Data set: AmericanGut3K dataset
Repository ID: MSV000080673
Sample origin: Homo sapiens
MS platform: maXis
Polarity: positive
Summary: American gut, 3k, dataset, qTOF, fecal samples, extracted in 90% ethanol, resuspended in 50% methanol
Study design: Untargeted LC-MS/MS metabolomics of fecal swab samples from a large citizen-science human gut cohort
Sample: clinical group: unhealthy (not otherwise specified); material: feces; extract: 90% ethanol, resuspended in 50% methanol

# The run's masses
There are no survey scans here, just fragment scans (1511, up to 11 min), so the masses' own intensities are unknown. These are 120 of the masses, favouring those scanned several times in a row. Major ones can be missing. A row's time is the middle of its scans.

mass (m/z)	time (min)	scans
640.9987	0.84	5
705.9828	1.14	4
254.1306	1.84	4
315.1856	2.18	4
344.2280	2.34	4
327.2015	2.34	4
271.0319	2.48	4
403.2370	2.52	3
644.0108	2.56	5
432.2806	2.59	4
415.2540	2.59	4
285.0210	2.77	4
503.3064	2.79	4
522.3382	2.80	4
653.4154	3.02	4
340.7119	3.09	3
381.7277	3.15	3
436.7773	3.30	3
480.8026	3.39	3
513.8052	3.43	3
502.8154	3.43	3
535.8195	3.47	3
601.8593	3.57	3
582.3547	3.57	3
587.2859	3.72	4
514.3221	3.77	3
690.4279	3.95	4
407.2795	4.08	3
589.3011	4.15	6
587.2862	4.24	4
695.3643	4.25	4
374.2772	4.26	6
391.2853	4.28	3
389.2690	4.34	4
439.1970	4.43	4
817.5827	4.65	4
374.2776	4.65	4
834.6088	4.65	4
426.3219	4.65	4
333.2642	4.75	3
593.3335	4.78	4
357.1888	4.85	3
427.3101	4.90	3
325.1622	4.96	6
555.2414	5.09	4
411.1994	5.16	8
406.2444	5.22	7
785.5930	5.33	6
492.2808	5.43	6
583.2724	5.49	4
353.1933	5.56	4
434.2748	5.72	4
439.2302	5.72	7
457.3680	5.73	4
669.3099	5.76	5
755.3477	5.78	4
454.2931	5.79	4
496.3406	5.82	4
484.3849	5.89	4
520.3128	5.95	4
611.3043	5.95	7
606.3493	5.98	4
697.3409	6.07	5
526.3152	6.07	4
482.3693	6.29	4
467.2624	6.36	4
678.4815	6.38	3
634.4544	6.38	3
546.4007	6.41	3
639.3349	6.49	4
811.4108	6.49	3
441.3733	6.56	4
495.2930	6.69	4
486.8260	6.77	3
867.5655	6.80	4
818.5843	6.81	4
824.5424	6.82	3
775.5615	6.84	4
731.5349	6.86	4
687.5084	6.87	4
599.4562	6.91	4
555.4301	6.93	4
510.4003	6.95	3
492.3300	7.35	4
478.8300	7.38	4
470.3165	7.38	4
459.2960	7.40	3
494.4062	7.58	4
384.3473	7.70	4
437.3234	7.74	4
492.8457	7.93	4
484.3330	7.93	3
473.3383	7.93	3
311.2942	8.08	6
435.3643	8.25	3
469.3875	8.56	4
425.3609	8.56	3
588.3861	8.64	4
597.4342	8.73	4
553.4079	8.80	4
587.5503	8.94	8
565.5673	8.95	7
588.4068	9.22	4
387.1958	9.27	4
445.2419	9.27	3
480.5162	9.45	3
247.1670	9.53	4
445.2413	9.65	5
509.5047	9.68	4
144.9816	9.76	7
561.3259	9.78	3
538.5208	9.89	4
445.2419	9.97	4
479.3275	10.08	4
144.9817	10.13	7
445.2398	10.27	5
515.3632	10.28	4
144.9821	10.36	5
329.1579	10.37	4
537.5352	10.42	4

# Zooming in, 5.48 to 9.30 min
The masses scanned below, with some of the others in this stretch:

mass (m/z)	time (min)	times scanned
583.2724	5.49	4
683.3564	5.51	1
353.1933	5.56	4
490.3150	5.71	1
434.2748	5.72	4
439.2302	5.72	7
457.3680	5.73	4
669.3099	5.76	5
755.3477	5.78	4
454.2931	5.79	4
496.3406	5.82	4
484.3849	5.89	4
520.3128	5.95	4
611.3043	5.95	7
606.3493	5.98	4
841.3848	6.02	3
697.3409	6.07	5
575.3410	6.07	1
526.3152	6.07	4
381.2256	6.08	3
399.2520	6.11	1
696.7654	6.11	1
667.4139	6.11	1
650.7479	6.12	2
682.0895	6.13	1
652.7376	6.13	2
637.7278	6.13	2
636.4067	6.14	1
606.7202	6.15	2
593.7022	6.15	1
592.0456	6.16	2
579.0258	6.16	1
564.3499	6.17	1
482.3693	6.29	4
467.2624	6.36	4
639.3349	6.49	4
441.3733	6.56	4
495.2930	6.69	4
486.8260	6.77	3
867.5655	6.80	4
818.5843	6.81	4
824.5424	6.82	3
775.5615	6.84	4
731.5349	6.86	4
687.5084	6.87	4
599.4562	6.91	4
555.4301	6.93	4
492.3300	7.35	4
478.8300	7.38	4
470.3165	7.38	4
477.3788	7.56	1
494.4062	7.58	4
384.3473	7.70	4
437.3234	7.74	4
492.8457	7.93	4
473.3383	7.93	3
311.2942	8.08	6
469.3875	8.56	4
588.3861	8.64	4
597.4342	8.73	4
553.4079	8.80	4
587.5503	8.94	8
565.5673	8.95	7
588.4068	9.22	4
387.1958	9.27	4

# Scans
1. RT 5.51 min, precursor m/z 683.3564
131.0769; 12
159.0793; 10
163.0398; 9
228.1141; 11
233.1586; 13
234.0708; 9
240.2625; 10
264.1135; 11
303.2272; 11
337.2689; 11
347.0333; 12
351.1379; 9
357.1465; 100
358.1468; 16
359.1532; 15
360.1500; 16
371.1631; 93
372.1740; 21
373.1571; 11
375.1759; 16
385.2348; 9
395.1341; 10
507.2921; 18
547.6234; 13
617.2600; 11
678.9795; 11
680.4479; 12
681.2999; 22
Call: Best ion formula, uncertain: C40H52NaO8+. This ion alone may not settle the call.
Peak assignments:
- m/z 159.0793 C11H11O+
- m/z 228.1141 C15H16O2+•
- m/z 264.1135 C18H16O2+•
- m/z 351.1379 C25H19O2+
- m/z 360.1500 C27H20O+•
- m/z 371.1631 C25H23O3+
- m/z 375.1759 C19H28NaO6+
- m/z 385.2348 C22H34NaO4+

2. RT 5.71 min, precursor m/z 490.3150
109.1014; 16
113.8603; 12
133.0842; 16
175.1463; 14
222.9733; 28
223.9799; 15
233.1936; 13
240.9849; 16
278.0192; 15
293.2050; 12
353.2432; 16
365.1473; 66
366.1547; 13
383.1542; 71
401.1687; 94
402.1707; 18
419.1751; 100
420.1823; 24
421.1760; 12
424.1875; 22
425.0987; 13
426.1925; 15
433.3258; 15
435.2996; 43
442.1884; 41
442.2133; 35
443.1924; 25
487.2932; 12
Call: Best ion formula, uncertain: C28H44NO6+. This scan alone may not settle the call. Much of the strong signal is not assigned to this ion.

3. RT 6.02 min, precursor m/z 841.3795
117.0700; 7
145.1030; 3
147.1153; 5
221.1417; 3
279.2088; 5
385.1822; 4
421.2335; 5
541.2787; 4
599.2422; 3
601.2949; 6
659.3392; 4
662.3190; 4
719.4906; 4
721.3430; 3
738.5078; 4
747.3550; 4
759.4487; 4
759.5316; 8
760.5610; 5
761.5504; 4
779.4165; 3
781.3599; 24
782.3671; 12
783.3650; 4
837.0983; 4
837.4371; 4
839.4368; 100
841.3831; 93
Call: Best ion formula, uncertain: C39H62NaO18+. This ion alone may not settle the call.

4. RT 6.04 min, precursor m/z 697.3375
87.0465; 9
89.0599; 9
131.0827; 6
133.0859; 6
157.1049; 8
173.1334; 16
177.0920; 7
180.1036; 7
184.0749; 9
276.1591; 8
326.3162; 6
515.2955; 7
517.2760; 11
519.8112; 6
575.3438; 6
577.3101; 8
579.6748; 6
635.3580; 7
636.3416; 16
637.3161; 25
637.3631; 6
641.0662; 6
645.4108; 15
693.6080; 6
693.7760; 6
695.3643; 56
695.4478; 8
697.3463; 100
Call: Precursor loses C2H4O2 to 637.3161. Low-mass fragments fit 133.0859 C6H13O3+, 89.0599 C4H9O2+.

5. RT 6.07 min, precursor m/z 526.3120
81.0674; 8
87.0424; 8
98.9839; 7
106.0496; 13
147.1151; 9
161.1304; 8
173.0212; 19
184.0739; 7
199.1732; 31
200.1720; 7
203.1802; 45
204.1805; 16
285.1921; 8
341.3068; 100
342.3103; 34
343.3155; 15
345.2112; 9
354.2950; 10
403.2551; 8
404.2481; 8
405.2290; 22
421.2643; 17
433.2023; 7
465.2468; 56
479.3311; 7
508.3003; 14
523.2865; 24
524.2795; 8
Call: The ion is C24H49NO9P+. This scan alone may not settle the call.

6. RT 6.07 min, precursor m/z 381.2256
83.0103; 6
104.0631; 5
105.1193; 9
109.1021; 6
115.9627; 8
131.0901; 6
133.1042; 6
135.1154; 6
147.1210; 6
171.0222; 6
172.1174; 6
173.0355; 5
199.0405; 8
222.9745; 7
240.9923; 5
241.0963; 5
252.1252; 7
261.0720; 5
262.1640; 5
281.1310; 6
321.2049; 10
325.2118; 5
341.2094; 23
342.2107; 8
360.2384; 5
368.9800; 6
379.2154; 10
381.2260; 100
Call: Best ion formula, uncertain: C19H34NaO6+. This scan alone may not settle the call.

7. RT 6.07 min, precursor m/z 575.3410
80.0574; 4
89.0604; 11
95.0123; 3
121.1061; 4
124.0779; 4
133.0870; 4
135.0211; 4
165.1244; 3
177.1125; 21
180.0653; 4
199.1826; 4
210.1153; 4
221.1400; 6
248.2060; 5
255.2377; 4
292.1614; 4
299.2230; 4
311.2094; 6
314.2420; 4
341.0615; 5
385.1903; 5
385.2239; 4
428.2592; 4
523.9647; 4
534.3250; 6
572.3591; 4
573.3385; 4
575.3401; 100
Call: Best ion formula, uncertain: C29H51O11+. This scan alone may not settle the call.

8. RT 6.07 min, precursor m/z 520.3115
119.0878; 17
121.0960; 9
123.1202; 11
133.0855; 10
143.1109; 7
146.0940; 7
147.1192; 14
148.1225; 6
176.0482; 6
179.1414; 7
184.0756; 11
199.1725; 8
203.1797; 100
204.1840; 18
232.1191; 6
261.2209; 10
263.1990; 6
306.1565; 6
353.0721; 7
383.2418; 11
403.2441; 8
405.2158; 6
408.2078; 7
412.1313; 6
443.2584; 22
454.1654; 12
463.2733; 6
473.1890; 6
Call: Best ion formula, uncertain: C25H46NO10+.
Peak assignments:
- m/z 133.0855 C6H13O3+
- m/z 184.0756 C12H10NO+
- m/z 203.1797 C15H23+
- m/z 261.2209 C18H29O+
- m/z 263.1990 C17H27O2+
- m/z 383.2418 C21H35O6+

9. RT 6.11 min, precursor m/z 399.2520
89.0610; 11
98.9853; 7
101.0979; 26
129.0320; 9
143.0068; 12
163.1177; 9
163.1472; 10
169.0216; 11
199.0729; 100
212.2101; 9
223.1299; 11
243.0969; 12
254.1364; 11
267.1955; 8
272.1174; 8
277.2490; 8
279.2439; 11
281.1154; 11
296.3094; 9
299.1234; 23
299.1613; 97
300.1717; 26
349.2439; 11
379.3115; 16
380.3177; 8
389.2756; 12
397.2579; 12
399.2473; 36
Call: [M+H]+ of C18H39O7P; best candidate, uncertain: Tri(butoxyethyl)phosphate, CCCCOCCOP(=O)(OCCOCCCC)OCCOCCCC. Likely class: Organic phosphoric acids and derivatives.
Structure candidates for C18H39O7P [M+H]+, most likely first:
- Tri(butoxyethyl)phosphate, CCCCOCCOP(=O)(OCCOCCCC)OCCOCCCC (74%)
- tris[1-(2-methylpropoxy)ethyl] phosphate, CC(C)COC(C)OP(=O)(OC(C)OCC(C)C)OC(C)OCC(C)C (7%)
- other (19%)
Peak assignments:
- m/z 163.1472 C12H19+
- m/z 199.0729 C6H16O5P+
- m/z 267.1955 C16H27O3+
- m/z 299.1613 C12H28O6P+
- m/z 399.2473 C18H40O7P+ precursor

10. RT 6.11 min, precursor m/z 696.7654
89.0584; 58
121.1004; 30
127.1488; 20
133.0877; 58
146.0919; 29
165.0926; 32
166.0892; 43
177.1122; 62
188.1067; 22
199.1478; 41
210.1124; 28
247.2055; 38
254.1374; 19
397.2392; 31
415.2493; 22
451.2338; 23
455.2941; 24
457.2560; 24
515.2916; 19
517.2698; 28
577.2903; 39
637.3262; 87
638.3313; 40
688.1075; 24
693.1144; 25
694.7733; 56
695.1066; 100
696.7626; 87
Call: Low-mass fragments fit 146.0919 C5H12N3O2+, 121.1004 C9H13+.

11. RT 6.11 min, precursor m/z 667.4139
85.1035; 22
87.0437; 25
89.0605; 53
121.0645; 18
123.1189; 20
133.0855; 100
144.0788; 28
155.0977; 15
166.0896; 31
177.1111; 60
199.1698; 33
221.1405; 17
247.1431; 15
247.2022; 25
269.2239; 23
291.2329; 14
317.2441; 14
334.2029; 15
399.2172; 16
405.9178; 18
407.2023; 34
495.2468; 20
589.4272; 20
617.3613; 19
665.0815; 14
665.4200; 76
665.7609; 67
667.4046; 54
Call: Low-mass fragments fit 133.0855 C6H13O3+, 121.0645 C8H9O+, 87.0437 C4H7O2+.

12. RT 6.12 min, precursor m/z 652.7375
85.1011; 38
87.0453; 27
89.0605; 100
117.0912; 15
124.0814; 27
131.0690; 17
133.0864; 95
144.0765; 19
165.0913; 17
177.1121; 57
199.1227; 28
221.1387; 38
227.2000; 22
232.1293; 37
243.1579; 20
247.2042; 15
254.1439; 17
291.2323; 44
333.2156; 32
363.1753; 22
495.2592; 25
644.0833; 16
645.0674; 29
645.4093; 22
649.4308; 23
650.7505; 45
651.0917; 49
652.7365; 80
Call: Low-mass fragments fit 165.0913 C10H13O2+, 144.0765 C5H10N3O2+, 117.0912 C6H13O2+, 85.1011 C6H13+.

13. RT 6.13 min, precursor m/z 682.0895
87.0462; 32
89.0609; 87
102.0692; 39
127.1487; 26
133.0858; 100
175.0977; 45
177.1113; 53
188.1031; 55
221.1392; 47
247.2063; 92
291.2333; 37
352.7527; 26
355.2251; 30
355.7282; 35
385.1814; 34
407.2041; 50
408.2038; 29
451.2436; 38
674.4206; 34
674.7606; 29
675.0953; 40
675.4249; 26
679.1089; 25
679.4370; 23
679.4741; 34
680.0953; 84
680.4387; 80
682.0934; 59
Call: Low-mass fragments fit 133.0858 C6H13O3+.

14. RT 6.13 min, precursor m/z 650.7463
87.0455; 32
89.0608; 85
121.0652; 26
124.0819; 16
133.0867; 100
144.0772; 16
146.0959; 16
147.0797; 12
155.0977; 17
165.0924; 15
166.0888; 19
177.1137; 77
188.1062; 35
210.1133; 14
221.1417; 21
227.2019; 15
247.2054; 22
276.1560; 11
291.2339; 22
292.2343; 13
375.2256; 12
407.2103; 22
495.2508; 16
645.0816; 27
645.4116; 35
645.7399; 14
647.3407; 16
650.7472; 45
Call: Low-mass fragments fit 146.0959 C10H12N+, 121.0652 C8H9O+.

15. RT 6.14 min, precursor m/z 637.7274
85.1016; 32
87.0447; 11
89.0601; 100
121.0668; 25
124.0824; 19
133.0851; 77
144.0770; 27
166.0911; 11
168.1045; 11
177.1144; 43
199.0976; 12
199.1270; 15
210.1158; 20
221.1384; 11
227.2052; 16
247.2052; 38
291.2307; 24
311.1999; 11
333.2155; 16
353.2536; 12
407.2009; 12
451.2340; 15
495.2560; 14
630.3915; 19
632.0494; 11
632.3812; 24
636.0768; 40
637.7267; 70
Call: Low-mass fragments fit 89.0601 C4H9O2+, 85.1016 C6H13+.

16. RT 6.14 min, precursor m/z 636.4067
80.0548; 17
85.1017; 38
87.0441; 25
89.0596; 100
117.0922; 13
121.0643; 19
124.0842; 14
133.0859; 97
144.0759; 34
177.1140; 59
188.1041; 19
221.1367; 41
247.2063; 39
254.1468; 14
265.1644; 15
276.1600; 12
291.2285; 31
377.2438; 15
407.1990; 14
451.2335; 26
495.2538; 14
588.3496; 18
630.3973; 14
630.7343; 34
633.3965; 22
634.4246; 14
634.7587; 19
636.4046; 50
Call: Low-mass fragments fit 144.0759 C5H10N3O2+, 133.0859 C6H13O3+, 121.0643 C8H9O+, 89.0596 C4H9O2+, 87.0441 C4H7O2+, 85.1017 C6H13+.

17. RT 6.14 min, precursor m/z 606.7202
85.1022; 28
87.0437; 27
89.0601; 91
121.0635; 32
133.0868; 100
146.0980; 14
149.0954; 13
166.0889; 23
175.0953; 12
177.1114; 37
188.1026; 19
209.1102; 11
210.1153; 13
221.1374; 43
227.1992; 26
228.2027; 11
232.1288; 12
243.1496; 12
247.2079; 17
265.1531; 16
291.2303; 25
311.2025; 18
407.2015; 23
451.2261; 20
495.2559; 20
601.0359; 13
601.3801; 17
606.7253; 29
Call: Low-mass fragments fit 89.0601 C4H9O2+, 87.0437 C4H7O2+.

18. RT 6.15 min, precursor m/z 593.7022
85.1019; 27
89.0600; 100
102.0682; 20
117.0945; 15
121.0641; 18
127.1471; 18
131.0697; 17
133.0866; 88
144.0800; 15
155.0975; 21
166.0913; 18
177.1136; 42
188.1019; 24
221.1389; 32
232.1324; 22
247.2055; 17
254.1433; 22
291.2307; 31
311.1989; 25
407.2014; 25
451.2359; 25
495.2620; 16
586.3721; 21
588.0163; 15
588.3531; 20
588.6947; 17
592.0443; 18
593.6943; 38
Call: Low-mass fragments fit 144.0800 C10H10N+, 89.0600 C4H9O2+.

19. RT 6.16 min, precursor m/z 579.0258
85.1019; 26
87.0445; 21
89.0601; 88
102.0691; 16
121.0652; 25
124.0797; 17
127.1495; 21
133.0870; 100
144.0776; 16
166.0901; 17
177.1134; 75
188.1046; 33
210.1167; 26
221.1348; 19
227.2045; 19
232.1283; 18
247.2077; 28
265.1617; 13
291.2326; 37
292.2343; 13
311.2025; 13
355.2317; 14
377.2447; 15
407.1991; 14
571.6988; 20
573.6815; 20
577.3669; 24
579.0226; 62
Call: Low-mass fragments fit 121.0652 C8H9O+, 89.0601 C4H9O2+, 87.0445 C4H7O2+.

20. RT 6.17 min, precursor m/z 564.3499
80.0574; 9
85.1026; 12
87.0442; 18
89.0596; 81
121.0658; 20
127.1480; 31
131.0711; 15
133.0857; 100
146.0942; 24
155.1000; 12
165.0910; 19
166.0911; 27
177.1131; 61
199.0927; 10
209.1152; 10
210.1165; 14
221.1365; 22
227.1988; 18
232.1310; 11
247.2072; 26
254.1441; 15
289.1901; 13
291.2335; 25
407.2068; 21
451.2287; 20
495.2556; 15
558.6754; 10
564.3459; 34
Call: Low-mass fragments fit 165.0910 C10H13O2+, 133.0857 C6H13O3+, 127.1480 C9H19+, 89.0596 C4H9O2+, 87.0442 C4H7O2+.

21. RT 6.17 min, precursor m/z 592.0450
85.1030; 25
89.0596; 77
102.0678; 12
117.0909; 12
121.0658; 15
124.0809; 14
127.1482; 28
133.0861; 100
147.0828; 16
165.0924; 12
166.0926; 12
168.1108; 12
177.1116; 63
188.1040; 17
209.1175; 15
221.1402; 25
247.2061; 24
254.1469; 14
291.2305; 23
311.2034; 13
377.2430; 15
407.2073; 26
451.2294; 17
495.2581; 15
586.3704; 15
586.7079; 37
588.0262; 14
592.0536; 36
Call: Low-mass fragments fit 133.0861 C6H13O3+, 127.1482 C9H19+, 117.0909 C6H13O2+, 89.0596 C4H9O2+.

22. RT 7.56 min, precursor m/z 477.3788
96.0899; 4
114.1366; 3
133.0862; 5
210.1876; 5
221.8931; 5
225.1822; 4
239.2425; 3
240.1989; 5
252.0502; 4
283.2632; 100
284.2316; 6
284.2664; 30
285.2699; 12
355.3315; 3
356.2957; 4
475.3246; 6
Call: The ion is C26H53O7+. This ion alone may not settle the call.
Peak assignments:
- m/z 283.2632 C18H35O2+

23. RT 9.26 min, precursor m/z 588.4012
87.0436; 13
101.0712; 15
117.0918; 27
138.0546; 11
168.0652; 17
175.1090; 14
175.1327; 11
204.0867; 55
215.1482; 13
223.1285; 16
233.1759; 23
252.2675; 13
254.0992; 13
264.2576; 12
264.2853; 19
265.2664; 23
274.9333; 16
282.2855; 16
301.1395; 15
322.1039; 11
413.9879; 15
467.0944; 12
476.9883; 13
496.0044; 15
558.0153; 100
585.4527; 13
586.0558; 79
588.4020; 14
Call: Low-mass fragments fit 168.0652 C8H10NO3+, 138.0546 C7H8NO2+, 101.0712 C4H9N2O+, 87.0436 C4H7O2+.

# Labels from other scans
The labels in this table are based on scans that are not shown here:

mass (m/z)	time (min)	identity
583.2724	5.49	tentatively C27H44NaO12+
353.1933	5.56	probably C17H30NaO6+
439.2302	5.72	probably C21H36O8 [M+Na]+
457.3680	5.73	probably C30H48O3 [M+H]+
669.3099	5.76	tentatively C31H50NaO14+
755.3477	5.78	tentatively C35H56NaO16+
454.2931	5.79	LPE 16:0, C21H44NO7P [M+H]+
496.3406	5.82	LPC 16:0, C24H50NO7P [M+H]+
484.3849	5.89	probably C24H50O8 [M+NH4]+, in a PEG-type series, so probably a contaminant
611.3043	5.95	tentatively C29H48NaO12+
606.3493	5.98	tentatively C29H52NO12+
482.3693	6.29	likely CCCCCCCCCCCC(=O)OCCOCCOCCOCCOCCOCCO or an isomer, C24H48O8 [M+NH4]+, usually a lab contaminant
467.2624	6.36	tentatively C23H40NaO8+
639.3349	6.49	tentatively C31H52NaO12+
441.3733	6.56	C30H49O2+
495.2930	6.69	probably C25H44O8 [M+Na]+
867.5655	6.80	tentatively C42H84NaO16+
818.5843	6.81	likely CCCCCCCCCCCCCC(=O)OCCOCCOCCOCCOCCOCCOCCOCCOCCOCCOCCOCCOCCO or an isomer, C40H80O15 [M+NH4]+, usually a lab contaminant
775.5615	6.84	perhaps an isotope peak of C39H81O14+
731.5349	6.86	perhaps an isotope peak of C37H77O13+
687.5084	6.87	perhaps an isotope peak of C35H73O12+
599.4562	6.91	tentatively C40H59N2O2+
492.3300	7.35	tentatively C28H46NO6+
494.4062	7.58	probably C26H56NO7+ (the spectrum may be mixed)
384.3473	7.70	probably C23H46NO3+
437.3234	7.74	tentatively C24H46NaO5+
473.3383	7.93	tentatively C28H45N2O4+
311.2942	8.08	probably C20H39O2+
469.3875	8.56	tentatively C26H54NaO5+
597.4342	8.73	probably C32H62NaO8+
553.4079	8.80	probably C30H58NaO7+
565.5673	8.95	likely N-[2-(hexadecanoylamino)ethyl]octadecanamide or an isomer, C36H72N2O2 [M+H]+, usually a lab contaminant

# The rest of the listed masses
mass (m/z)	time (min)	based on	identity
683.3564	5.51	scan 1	tentatively C40H52NaO8+
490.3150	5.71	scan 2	tentatively C28H44NO6+ (the spectrum may be mixed)
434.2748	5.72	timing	probably [M+NH4]+ of the molecule that gives 439.2302 (C21H36O8)
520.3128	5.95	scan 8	tentatively C25H46NO10+
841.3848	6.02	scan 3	tentatively C39H62NaO18+
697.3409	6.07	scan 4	unassigned
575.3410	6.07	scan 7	tentatively C29H51O11+
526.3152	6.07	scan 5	probably C24H49NO9P+
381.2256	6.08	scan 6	tentatively C19H34NaO6+
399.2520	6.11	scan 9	tentatively Tri(butoxyethyl)phosphate, C18H39O7P [M+H]+, usually a lab contaminant
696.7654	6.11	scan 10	unassigned
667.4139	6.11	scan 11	unassigned
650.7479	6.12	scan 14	unassigned
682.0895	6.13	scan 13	unassigned
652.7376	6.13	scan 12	unassigned
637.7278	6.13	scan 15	unassigned
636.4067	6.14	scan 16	unassigned
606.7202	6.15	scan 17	unassigned
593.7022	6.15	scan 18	unassigned
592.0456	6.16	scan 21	unassigned
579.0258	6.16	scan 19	unassigned
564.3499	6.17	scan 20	unassigned
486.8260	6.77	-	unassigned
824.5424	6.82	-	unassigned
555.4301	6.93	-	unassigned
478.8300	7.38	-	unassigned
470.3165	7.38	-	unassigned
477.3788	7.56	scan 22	probably C26H53O7+
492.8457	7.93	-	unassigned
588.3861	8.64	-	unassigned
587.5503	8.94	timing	probably [M+Na]+ of the molecule that gives 565.5673 (likely N-[2-(hexadecanoylamino)ethyl]octadecanamide or an isomer), usually a lab contaminant
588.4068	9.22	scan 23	unassigned
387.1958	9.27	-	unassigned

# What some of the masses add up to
- At 5.72 min, 2 masses probably come from one molecule, C21H36O8: 439.2302 [M+Na]+ and 434.2748 [M+NH4]+.
- At 8.95 min, 2 masses probably come from one molecule, likely N-[2-(hexadecanoylamino)ethyl]octadecanamide or an isomer (C36H72N2O2), usually a lab contaminant: 565.5673 [M+H]+ and 587.5503 [M+Na]+.